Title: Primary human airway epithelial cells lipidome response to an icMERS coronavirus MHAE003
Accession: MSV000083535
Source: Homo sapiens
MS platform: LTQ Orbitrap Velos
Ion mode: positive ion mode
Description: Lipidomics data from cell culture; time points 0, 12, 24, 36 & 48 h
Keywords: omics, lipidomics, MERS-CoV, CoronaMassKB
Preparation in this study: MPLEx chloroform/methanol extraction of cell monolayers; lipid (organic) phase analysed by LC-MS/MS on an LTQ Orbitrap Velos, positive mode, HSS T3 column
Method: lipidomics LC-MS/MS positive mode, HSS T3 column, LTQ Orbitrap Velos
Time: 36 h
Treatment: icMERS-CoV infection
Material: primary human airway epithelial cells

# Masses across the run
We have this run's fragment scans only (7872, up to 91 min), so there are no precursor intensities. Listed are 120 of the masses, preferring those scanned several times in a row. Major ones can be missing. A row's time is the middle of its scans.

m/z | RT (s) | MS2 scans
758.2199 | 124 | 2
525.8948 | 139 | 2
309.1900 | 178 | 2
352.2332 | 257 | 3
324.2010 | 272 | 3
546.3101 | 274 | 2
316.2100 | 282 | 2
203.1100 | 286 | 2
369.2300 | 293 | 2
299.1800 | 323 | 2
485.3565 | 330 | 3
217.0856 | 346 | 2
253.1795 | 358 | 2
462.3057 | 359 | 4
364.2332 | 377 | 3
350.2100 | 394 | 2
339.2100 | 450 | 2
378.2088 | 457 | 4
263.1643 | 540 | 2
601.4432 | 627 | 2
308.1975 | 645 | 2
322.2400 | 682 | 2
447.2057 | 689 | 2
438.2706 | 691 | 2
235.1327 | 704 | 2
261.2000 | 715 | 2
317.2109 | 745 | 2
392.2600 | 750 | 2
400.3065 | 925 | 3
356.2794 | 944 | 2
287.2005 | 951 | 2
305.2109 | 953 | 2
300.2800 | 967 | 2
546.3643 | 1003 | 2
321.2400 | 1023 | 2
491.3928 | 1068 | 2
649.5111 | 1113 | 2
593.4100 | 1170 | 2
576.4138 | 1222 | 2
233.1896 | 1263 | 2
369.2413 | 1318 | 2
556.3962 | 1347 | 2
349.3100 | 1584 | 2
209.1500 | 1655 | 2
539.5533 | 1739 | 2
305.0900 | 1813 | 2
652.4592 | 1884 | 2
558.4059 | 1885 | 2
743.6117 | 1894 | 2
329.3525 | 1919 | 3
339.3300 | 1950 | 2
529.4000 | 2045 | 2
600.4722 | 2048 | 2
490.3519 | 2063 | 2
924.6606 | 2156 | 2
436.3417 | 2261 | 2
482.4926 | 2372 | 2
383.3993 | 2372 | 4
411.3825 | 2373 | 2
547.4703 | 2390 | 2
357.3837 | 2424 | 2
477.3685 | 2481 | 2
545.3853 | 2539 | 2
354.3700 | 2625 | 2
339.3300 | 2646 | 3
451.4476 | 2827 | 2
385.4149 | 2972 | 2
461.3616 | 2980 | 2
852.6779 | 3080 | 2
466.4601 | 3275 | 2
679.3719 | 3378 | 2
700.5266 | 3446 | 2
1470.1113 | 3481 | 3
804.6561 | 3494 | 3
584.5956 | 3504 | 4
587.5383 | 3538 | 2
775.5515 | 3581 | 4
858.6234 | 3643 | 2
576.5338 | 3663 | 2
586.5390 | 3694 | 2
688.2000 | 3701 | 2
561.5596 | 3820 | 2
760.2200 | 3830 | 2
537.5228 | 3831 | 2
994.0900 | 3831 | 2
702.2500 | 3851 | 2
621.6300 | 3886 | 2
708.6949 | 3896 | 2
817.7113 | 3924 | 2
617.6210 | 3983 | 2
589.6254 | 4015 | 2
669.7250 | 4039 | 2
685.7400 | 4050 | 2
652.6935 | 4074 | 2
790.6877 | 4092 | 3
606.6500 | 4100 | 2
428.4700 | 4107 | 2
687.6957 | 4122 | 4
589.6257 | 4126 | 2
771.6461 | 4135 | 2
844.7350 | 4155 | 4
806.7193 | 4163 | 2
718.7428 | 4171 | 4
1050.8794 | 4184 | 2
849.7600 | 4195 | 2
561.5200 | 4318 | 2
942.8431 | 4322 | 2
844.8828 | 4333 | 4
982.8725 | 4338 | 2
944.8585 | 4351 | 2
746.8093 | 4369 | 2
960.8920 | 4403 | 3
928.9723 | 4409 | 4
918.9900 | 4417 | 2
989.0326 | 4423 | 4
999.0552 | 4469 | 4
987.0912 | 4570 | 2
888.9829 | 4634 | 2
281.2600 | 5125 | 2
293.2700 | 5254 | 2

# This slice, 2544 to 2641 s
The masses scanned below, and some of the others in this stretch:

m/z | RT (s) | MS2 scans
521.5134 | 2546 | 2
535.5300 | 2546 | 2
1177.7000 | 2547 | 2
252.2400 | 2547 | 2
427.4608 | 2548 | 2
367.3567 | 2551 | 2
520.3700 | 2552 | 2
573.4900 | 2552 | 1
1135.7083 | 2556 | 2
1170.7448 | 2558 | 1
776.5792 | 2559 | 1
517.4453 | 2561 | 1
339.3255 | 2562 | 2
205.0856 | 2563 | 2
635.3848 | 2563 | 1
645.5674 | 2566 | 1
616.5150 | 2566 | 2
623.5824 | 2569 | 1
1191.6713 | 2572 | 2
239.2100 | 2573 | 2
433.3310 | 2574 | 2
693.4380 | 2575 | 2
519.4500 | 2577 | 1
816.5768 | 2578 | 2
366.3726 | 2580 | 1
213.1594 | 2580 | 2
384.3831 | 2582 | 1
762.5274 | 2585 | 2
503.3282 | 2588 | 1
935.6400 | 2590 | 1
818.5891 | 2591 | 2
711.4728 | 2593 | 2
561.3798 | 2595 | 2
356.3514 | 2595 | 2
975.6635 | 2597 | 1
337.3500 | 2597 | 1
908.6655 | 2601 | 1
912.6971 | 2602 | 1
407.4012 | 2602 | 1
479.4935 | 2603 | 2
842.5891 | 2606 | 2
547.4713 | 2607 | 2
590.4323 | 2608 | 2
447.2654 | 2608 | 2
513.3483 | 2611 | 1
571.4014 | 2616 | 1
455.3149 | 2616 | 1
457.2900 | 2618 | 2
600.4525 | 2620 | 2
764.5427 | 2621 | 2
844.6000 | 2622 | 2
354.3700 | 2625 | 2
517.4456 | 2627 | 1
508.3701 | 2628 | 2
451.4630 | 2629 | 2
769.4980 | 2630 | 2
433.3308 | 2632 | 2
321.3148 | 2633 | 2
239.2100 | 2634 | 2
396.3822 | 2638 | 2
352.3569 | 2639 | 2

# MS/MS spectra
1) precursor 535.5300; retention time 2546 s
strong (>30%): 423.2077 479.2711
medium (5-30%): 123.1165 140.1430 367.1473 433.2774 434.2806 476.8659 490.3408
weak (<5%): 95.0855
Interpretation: By mass alone: 140.1430 C9H18N+, 123.1165 C9H15+.

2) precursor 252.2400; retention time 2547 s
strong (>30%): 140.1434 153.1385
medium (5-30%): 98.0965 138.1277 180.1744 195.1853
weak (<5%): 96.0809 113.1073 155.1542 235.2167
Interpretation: Unassigned.

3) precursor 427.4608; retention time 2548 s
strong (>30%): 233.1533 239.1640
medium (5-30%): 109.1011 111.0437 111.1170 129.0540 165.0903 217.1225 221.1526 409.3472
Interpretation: By mass alone: 111.1170 C8H15+, 109.1011 C8H13+.

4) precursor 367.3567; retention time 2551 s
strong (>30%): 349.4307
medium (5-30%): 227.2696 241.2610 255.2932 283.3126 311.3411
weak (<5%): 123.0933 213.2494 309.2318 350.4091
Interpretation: Ion formula probably C24H47O2+. Much of the strong signal is not assigned to this ion.

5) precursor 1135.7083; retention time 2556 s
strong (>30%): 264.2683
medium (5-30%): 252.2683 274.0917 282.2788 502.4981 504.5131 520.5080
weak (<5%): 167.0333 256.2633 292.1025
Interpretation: Tentatively GM3 d18:1/16:0, CCCCCCCCCCCCCC=CC(O)C(COC1OC(CO)C(OC2OC(CO)C(O)C(OC3(C(=O)O)CC(O)C(NC(C)=O)C(C(O)C(O)CO)O3)C2O)C(O)C1O)NC(=O)CCCCCCCCCCCCCCC or a related isomer (C57H104N2O21, [M+H-H2O]+).
Candidates for C57H104N2O21 [M+H-H2O]+, with the chance of each:
0.30 GM3 d18:1/16:0, CCCCCCCCCCCCCC=CC(O)C(COC1OC(CO)C(OC2OC(CO)C(O)C(OC3(C(=O)O)CC(O)C(NC(C)=O)C(C(O)C(O)CO)O3)C2O)C(O)C1O)NC(=O)CCCCCCCCCCCCCCC
0.70 not listed
Fragment ions:
m/z 252.2683 C17H34N+
m/z 264.2683 C18H34N+
m/z 274.0917 C11H16NO7+
m/z 282.2788 C18H36NO+
m/z 292.1025 C11H18NO8+
m/z 502.4981 C34H64NO+
m/z 504.5131 C34H66NO+

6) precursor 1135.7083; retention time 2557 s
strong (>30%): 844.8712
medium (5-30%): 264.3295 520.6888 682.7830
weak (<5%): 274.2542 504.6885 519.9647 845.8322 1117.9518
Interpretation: Ion formula probably C57H103N2O20+. This scan alone may not settle the call. Much of the strong signal is not assigned to this ion.

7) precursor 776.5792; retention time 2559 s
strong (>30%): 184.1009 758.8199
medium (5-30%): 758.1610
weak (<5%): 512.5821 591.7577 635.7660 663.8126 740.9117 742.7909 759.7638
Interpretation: Ion formula probably C42H83NO9P+. This scan alone may not settle the call.

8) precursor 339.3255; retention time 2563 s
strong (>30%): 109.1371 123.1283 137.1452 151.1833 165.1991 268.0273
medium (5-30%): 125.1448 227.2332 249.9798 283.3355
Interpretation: The ion is C22H43O2+. This scan alone may not settle the call. Much of the strong signal is not assigned to this ion.

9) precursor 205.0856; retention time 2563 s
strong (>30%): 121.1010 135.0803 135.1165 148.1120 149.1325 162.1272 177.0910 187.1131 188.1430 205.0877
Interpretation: The ion is C12H13O3+. This scan alone may not settle the call.

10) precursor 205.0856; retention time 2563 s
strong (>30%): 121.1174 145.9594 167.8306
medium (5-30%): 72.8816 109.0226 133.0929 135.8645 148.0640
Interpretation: The ion is C12H13O3+. This scan alone may not settle the call. Much of the strong signal is not assigned to this ion.

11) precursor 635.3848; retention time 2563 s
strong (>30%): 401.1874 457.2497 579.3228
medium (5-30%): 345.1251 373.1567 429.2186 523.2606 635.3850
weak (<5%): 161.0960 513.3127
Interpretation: Losses from the precursor: C4H8 to 579.3228. Tentative formulas, best first: C39H56O5P+ 0.17.

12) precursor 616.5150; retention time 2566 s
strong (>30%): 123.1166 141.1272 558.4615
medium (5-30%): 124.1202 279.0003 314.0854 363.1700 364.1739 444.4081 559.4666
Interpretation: By mass alone: 123.1166 C9H15+.

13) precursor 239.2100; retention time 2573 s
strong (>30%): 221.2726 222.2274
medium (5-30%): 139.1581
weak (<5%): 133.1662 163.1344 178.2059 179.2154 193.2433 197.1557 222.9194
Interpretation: The ion is C14H27N2O+. This scan alone may not settle the call. Much of the strong signal is not assigned to this ion.

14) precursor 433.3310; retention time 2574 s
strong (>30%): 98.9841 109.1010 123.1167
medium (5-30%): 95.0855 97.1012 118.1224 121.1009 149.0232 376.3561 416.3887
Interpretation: Ion formula probably C27H45O4+.
Fragment ions:
m/z 95.0855 C7H11+
m/z 97.1012 C7H13+
m/z 109.1010 C8H13+
m/z 121.1009 C9H13+
m/z 123.1167 C9H15+
m/z 149.0232 C8H5O3+

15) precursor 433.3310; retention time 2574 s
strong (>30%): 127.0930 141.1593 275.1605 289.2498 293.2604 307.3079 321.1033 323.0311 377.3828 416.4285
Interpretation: Ion formula probably C27H45O4+. Much of the strong signal is not assigned to this ion.

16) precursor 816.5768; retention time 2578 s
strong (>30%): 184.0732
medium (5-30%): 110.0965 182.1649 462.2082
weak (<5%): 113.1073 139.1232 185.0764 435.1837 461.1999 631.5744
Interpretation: Tentatively the lipid PC 36:3;O2 (C44H82NO10P, [M+H]+). This scan alone may not settle the call.
Fragment ions:
m/z 110.0965 C7H12N+
m/z 184.0732 C5H15NO4P+

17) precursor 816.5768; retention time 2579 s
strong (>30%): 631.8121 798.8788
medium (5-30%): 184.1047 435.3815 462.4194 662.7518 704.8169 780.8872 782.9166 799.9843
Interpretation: Ion formula probably C44H83NO10P+. This scan alone may not settle the call. Much of the strong signal is not assigned to this ion.

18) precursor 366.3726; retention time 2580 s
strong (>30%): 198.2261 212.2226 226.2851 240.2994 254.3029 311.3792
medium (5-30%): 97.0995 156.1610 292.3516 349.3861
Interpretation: Ion formula probably C24H48NO+. This scan alone may not settle the call. Much of the strong signal is not assigned to this ion.

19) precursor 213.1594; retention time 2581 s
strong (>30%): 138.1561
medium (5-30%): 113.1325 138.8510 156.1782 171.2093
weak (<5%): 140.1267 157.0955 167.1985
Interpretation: The ion is C11H21N2O2+. This scan alone may not settle the call. Much of the strong signal is not assigned to this ion.

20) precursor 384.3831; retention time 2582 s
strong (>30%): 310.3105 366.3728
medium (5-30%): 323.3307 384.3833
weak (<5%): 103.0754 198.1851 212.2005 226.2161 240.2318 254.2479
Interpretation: Tentatively the lipid NAE 22:0 (C24H49NO2, [M+H]+).
Fragment ions:
m/z 310.3105 C20H40NO+
m/z 323.3307 C22H43O+
m/z 366.3728 C24H48NO+
m/z 384.3833 precursor

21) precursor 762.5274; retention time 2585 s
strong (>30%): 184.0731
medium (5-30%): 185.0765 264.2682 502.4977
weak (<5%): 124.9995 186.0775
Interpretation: Ion C40H77NO10P+, likely [M+H]+ of C40H76NO10P; structure open. Class: Glycerophospholipids.
Fragment ions:
m/z 184.0731 C5H15NO4P+
m/z 264.2682 C18H34N+
m/z 502.4977 C34H64NO+

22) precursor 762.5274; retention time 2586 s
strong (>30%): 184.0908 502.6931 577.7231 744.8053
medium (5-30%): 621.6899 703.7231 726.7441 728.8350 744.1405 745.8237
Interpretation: Ion formula probably C40H77NO10P+. Much of the strong signal is not assigned to this ion.

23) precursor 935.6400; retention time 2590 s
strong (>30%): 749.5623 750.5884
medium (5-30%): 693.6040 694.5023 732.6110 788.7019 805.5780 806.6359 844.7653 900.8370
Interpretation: Ion formula probably C56H88NO10+. What was isolated is the M+1 isotope of that ion.

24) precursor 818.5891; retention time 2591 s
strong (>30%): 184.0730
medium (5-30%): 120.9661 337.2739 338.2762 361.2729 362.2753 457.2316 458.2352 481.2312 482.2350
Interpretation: Ion formula probably C44H85NO10P+.
Fragment ions:
m/z 184.0730 C5H15NO4P+
m/z 337.2739 C21H37O3+
m/z 361.2729 C23H37O3+

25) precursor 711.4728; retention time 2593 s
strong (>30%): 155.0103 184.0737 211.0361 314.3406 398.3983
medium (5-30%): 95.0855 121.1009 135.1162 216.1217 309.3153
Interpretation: By mass alone: 135.1162 C10H15+, 121.1009 C9H13+, 95.0855 C7H11+.

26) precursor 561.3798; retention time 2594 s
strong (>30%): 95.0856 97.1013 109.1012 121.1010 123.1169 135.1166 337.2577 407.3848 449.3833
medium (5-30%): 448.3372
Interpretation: By mass alone: 135.1166 C10H15+, 123.1169 C9H15+, 121.1010 C9H13+, 109.1012 C8H13+, 97.1013 C7H13+, 95.0856 C7H11+.

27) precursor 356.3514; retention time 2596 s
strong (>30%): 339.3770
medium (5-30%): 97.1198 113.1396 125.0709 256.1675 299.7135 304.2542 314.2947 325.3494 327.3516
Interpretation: The ion is C22H46NO2+. Much of the strong signal is not assigned to this ion.

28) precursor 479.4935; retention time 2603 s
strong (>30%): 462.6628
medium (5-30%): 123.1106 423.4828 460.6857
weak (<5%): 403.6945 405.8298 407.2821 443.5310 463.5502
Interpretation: The ion is C31H63N2O+. This scan alone may not settle the call. Much of the strong signal is not assigned to this ion.

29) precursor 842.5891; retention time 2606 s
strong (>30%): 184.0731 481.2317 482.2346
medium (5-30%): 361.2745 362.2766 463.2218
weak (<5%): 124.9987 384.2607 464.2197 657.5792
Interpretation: Likely the lipid PS 40:3 (C46H84NO10P, [M+H]+).
Fragment ions:
m/z 184.0731 C5H15NO4P+
m/z 361.2745 C23H37O3+
m/z 463.2218 C25H36O6P+

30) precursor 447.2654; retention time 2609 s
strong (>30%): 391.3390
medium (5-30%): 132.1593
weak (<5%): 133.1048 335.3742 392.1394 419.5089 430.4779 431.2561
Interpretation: Ion formula probably C26H40O4P+. This scan alone may not settle the call. Much of the strong signal is not assigned to this ion.

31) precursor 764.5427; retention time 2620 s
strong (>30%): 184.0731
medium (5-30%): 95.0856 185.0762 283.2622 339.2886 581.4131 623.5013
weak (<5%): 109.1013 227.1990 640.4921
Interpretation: Ion formula probably C40H79NO10P+. Class: Glycerophospholipids.
Fragment ions:
m/z 95.0856 C7H11+
m/z 109.1013 C8H13+
m/z 184.0731 C5H15NO4P+
m/z 227.1990 C14H27O2+
m/z 283.2622 C18H35O2+
m/z 339.2886 C21H39O3+
m/z 623.5013 C34H72O7P+
m/z 640.4921 C33H71NO8P+

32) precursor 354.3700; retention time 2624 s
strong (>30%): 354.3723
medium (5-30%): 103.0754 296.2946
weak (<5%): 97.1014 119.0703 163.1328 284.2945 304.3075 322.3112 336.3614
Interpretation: Ion formula probably C23H48NO+.
Fragment ions:
m/z 284.2945 C18H38NO+
m/z 296.2946 C19H38NO+
m/z 336.3614 C23H46N+
m/z 354.3723 precursor

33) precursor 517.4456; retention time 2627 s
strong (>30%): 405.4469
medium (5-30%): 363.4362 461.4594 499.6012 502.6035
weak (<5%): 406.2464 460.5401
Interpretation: Tentative formulas, best first: C30H61O6+ 0.22.

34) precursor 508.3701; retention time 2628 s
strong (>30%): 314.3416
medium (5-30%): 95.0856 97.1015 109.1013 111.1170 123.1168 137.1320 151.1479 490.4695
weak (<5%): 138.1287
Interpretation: By mass alone: 151.1479 C11H19+, 137.1320 C10H17+, 123.1168 C9H15+, 111.1170 C8H15+, 109.1013 C8H13+, 97.1015 C7H13+, 95.0856 C7H11+.

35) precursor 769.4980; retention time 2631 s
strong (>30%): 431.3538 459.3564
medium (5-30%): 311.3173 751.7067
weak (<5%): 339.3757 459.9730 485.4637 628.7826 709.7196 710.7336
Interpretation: Ion formula probably C40H75NaO10P+. This ion alone may not settle the call.
Fragment ions:
m/z 431.3538 C28H47O3+

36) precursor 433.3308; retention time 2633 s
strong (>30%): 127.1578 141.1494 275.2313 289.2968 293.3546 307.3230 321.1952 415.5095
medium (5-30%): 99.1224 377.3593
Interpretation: Ion formula probably C27H45O4+. This scan alone may not settle the call. Much of the strong signal is not assigned to this ion.

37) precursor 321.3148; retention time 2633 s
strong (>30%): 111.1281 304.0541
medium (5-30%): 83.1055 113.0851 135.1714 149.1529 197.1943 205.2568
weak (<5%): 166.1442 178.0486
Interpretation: The ion is C22H41O+. This scan alone may not settle the call. Much of the strong signal is not assigned to this ion.

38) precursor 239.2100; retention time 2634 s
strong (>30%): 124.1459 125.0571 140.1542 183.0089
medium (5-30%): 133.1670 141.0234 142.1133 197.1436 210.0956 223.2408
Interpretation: The ion is C14H27N2O+. This scan alone may not settle the call. Much of the strong signal is not assigned to this ion.

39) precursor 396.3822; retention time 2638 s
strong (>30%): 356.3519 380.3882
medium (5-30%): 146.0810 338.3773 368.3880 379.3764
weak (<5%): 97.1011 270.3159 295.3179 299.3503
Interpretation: Ion formula probably C25H50NO2+. This scan alone may not settle the call.

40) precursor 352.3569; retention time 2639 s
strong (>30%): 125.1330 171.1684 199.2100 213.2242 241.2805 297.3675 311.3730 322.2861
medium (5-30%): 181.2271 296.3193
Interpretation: The ion is C23H46NO+. This scan alone may not settle the call. Much of the strong signal is not assigned to this ion.

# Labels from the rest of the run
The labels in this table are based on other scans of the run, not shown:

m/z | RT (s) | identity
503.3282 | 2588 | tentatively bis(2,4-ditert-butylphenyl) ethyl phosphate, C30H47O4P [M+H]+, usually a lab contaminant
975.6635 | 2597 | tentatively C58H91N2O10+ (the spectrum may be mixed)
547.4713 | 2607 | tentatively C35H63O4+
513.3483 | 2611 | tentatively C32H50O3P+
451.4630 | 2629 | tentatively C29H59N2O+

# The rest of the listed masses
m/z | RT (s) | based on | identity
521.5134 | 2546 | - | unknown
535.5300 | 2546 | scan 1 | unknown
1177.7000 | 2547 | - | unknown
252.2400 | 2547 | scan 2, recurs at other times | unknown (perhaps background, or a peak's tail)
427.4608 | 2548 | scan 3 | unknown
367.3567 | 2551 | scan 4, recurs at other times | tentatively C24H47O2+ (the spectrum may be mixed) (perhaps background, or a peak's tail)
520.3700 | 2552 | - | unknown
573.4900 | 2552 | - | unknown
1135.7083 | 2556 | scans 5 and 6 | tentatively GM3 d18:1/16:0 or an isomer, C57H104N2O21 [M+H-H2O]+
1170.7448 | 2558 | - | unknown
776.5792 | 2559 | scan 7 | tentatively C42H83NO9P+
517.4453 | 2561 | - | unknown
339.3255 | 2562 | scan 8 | probably C22H43O2+ (the spectrum may be mixed)
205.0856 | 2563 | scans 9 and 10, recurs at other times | probably C12H13O3+ (perhaps background, or a peak's tail)
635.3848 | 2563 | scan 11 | unknown
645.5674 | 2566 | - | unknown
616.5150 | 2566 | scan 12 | unknown
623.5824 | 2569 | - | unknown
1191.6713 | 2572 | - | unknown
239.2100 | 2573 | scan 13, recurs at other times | probably C14H27N2O+ (the spectrum may be mixed) (perhaps background, or a peak's tail)
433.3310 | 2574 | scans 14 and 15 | tentatively C27H45O4+
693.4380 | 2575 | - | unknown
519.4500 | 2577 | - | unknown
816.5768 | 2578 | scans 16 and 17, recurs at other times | tentatively PC 36:3;O2, C44H82NO10P [M+H]+ (perhaps background, or a peak's tail)
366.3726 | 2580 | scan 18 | tentatively C24H48NO+ (the spectrum may be mixed)
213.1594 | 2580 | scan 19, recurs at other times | probably C11H21N2O2+ (the spectrum may be mixed) (perhaps background, or a peak's tail)
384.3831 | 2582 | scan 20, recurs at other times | tentatively NAE 22:0, C24H49NO2 [M+H]+ (perhaps background, or a peak's tail)
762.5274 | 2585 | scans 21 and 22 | probably C40H76NO10P [M+H]+
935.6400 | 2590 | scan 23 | perhaps an isotope peak of C56H88NO10+
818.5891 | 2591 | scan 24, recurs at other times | tentatively C44H85NO10P+ (perhaps background, or a peak's tail)
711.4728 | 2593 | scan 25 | unknown
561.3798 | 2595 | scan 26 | unknown
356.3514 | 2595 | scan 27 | probably C22H46NO2+ (the spectrum may be mixed)
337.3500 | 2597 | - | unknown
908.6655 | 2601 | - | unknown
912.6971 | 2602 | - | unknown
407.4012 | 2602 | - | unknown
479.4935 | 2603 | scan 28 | probably C31H63N2O+ (the spectrum may be mixed)
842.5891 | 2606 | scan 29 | likely PS 40:3, C46H84NO10P [M+H]+
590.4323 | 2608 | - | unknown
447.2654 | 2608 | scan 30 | tentatively C26H40O4P+ (the spectrum may be mixed)
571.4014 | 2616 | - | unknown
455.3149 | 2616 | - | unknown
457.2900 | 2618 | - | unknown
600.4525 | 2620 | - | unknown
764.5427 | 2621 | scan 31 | tentatively C40H79NO10P+
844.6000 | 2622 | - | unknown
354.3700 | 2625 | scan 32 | tentatively C23H48NO+
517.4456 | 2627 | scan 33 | unknown
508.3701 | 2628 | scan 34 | unknown
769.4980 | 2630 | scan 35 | tentatively C40H75NaO10P+
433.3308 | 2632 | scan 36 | tentatively C27H45O4+ (the spectrum may be mixed)
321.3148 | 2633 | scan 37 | probably C22H41O+ (the spectrum may be mixed)
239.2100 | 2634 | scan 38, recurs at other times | probably C14H27N2O+ (the spectrum may be mixed) (perhaps background, or a peak's tail)
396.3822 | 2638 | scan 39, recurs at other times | tentatively C25H50NO2+ (perhaps background, or a peak's tail)
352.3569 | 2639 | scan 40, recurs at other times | probably C23H46NO+ (the spectrum may be mixed) (perhaps background, or a peak's tail)